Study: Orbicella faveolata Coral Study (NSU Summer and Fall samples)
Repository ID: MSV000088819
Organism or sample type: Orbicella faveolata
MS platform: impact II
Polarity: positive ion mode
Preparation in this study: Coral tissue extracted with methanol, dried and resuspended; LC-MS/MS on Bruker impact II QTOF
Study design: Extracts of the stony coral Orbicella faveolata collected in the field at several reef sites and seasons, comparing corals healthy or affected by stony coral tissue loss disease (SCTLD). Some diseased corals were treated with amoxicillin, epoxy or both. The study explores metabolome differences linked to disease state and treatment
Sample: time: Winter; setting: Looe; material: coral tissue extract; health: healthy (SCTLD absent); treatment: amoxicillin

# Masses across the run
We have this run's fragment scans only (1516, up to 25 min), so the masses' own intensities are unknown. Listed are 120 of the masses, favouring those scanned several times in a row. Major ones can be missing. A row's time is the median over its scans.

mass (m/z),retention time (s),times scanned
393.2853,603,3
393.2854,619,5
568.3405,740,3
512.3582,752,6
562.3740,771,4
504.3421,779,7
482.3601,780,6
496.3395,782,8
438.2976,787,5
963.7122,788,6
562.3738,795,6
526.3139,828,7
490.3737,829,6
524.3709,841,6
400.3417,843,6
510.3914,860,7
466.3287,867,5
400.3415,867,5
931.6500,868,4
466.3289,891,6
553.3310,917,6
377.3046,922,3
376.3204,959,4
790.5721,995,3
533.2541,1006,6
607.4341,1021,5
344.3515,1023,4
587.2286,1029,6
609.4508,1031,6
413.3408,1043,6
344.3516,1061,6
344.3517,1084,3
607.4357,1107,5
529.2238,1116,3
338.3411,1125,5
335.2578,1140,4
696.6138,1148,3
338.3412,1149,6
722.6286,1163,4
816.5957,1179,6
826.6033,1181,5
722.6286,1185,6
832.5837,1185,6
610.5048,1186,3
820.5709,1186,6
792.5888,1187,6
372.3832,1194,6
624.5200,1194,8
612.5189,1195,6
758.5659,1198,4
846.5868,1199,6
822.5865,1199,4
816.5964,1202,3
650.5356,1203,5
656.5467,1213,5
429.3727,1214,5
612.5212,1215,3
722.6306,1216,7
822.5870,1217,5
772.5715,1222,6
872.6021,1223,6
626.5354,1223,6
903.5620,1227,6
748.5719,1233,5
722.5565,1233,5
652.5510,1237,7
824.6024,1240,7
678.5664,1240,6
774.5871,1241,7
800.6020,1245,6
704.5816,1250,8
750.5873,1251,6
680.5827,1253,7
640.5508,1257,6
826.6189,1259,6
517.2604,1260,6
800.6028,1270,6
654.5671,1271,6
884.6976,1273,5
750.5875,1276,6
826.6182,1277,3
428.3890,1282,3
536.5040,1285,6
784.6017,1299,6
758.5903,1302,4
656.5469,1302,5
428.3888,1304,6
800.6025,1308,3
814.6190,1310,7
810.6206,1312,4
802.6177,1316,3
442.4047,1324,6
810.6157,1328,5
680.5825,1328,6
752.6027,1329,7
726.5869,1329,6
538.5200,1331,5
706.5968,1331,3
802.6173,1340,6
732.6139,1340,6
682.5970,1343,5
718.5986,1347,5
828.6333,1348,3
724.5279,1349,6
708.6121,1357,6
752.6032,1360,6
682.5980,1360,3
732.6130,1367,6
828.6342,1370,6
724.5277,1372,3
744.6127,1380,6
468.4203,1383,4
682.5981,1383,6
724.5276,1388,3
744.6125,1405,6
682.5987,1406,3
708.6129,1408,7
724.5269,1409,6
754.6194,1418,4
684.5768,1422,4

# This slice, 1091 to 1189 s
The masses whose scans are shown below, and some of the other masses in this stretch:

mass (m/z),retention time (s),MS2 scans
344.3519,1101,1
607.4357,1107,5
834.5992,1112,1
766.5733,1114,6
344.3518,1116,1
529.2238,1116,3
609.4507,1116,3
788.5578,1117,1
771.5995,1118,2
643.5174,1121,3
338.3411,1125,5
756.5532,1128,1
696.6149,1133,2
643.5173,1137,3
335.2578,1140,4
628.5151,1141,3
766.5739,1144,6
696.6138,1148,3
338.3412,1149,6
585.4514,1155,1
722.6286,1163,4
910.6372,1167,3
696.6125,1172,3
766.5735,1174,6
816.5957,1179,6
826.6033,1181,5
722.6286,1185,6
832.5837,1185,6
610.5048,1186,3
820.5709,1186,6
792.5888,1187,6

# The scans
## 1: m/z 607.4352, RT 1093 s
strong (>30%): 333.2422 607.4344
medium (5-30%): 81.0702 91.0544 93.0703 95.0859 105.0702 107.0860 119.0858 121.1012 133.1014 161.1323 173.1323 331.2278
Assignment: Fragment formulas: 333.2422 C21H33O3+, 331.2278 C21H31O3+, 119.0858 C9H11+, 95.0859 C7H11+. Tentative composition C39H59O5+.

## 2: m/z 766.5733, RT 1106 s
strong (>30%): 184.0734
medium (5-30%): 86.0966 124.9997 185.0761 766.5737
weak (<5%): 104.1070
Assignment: Assigned product ions: 124.9997 C2H6O4P+, 86.0966 C5H12N+. [M+H]+ of PC O-36:5, C44H80NO7P (rule-based lipid annotation). Only the total of carbons and double bonds is known.

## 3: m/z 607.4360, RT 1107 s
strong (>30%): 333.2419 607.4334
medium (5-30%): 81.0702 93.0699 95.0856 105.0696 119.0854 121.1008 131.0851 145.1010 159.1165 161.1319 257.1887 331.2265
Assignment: Assigned product ions: 333.2419 C21H33O3+, 331.2265 C21H31O3+, 119.0854 C9H11+. Tentative composition C39H59O5+.

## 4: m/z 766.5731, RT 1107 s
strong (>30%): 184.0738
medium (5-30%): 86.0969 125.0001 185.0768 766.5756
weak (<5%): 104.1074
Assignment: ether phosphatidylcholine; PC O-36:5; C44H80NO7P; [M+H]+.

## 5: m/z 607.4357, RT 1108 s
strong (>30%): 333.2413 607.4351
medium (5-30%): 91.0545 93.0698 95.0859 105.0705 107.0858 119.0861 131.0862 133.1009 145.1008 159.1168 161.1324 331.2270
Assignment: Fragment formulas: 333.2413 C21H33O3+, 95.0859 C7H11+. Tentative composition C39H59O5+.

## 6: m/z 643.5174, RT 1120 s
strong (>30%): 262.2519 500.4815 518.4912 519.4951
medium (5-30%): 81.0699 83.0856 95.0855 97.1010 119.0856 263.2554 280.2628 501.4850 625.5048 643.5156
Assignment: Assigned product ions: 625.5048 C36H70N2O4P+, 518.4912 C34H64NO2+, 500.4815 C34H62NO+, 280.2628 C18H34NO+, 262.2519 C18H32N+, 95.0855 C7H11+. Ion C36H72N2O5P+, likely [M+H]+ of C36H71N2O5P; structure open. Estimated probability 0.70.
Structure candidates for C36H71N2O5P [M+H]+, most likely first:
  CCCCCCCCCC=CCCC=CC(O)C(COP(=O)(O)CCN)NC(=O)CCCCCCCCCCCCCCC, p=0.56
  something else, p=0.44

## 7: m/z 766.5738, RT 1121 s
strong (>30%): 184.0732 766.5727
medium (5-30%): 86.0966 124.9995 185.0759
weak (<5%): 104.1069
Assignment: [M+H]+ of PC O-36:5, C44H80NO7P (rule-based lipid annotation).

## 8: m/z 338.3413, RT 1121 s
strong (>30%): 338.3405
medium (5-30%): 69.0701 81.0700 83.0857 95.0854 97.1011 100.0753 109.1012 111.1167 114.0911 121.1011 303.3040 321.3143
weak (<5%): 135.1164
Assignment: Peaks explained: 321.3143 C22H41O+, 97.1011 C7H13+, 83.0857 C6H11+. [M+H]+ of FA 22:1 amide, C22H43NO; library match, given at the level the spectrum supports. Double-bond position and branching are not determined.

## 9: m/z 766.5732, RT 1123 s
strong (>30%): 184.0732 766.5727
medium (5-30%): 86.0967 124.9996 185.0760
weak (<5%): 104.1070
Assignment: Peaks explained: 124.9996 C2H6O4P+, 86.0967 C5H12N+. ether phosphatidylcholine; PC O-36:5; C44H80NO7P; [M+H]+.

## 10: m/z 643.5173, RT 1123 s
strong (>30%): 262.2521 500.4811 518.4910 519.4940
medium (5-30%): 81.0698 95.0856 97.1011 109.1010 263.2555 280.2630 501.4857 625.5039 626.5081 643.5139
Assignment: Peaks explained: 518.4910 C34H64NO2+, 500.4811 C34H62NO+, 280.2630 C18H34NO+, 262.2521 C18H32N+, 95.0856 C7H11+, 81.0698 C6H9+. Ion C36H72N2O5P+, likely [M+H]+ of C36H71N2O5P; structure open. Estimated probability 0.70.
Structure candidates for C36H71N2O5P [M+H]+, most likely first:
  CCCCCCCCCC=CCCC=CC(O)C(COP(=O)(O)CCN)NC(=O)CCCCCCCCCCCCCCC, p=0.56
  something else, p=0.44

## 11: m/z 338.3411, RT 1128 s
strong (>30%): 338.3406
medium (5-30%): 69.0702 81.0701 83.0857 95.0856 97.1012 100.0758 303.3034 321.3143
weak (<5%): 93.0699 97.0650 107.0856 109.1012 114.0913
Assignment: Fragment formulas: 321.3143 C22H41O+, 83.0857 C6H11+. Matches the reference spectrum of FA 22:1 amide: C22H43NO, ion [M+H]+. The chain is known only by its carbons and double bonds.

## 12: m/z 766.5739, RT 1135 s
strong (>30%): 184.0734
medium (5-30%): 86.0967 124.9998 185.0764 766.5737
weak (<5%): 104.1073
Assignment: Fragments: 124.9998 C2H6O4P+, 86.0967 C5H12N+. ether phosphatidylcholine; PC O-36:5; C44H80NO7P; [M+H]+.

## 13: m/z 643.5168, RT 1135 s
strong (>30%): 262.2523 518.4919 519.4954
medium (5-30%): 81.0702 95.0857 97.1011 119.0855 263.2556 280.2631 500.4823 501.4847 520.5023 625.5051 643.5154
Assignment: Peaks explained: 518.4919 C34H64NO2+, 262.2523 C18H32N+. Ion C36H72N2O5P+, likely [M+H]+ of C36H71N2O5P; structure open. Estimated probability 0.70.
Structure candidates for C36H71N2O5P [M+H]+, most likely first:
  CCCCCCCCCC=CCCC=CC(O)C(COP(=O)(O)CCN)NC(=O)CCCCCCCCCCCCCCC, p=0.56
  something else, p=0.44

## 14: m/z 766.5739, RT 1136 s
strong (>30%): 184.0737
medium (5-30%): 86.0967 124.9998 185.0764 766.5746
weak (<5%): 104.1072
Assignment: Fragments: 124.9998 C2H6O4P+, 86.0967 C5H12N+. [M+H]+ of PC O-36:5, C44H80NO7P (rule-based lipid annotation). Sum composition; the individual chains are not resolved.

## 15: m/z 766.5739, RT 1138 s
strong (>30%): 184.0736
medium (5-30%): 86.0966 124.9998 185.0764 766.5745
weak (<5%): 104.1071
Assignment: ether phosphatidylcholine; PC O-36:5; C44H80NO7P; [M+H]+. Sum composition; the individual chains are not resolved.

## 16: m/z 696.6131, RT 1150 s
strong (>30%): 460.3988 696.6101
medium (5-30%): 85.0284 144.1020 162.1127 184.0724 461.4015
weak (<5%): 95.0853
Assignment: Assigned ions: 460.3988 C26H54NO5+, 162.1127 C7H16NO3+, 85.0284 C4H5O2+. Precursor ion composition C42H82NO6+; no structure assigned.

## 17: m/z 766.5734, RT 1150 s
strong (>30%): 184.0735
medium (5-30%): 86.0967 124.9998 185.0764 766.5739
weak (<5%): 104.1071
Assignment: Fragment formulas: 124.9998 C2H6O4P+, 86.0967 C5H12N+. ether phosphatidylcholine; PC O-36:5; C44H80NO7P; [M+H]+. Only the total of carbons and double bonds is known.

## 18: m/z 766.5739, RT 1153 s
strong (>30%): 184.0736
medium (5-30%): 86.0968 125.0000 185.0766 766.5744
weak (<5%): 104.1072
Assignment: Lipid: PC O-36:5 (C44H80NO7P, [M+H]+).

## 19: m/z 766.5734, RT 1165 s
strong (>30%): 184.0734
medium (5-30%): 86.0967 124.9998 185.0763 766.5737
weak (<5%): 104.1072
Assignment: Assigned ions: 124.9998 C2H6O4P+, 86.0967 C5H12N+. Level 3: PC O-36:5 | C44H80NO7P | [M+H]+. Only the total of carbons and double bonds is known.

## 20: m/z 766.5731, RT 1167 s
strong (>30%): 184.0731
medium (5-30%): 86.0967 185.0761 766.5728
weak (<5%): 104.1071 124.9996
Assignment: Fragments: 124.9996 C2H6O4P+, 86.0967 C5H12N+. Lipid: PC O-36:5 (C44H80NO7P, [M+H]+). Only the total of carbons and double bonds is known.

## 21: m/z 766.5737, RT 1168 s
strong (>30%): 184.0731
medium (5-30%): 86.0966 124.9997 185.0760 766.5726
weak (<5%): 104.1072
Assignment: Fragment formulas: 124.9997 C2H6O4P+, 86.0966 C5H12N+. Level 3: PC O-36:5 | C44H80NO7P | [M+H]+. Only the total of carbons and double bonds is known.

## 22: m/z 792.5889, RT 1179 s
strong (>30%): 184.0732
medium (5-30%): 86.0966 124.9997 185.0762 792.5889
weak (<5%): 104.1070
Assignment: Lipid: PC O-38:6 (C46H82NO7P, [M+H]+). Only the total of carbons and double bonds is known.

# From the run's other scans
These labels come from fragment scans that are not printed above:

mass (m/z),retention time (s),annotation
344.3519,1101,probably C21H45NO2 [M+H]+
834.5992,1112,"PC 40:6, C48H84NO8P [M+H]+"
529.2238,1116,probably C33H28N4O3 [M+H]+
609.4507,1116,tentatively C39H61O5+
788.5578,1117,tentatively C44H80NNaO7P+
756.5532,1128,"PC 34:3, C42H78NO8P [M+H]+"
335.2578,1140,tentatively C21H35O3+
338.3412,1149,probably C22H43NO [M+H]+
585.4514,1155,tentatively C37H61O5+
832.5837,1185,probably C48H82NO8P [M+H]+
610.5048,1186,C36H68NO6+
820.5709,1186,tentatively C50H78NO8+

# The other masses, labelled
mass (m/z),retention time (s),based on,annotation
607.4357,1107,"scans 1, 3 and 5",tentatively C39H59O5+
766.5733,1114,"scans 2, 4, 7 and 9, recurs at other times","PC O-36:5, C44H80NO7P [M+H]+ (perhaps background, or a peak's tail)"
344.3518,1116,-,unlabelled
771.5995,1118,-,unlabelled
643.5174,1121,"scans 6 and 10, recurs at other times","probably C36H71N2O5P [M+H]+ (perhaps background, or a peak's tail)"
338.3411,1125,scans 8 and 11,"putatively FA 22:1 amide, C22H43NO [M+H]+, usually a lab contaminant"
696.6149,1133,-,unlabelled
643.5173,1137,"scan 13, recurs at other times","probably C36H71N2O5P [M+H]+ (perhaps background, or a peak's tail)"
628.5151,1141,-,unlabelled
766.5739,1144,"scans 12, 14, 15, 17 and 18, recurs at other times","PC O-36:5, C44H80NO7P [M+H]+ (perhaps background, or a peak's tail)"
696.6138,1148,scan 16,C42H82NO6+
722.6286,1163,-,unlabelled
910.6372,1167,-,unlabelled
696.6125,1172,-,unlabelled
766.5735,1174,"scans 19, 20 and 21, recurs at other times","PC O-36:5, C44H80NO7P [M+H]+ (perhaps background, or a peak's tail)"
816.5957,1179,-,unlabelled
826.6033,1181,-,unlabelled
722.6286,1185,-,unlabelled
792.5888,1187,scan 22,"PC O-38:6, C46H82NO7P [M+H]+"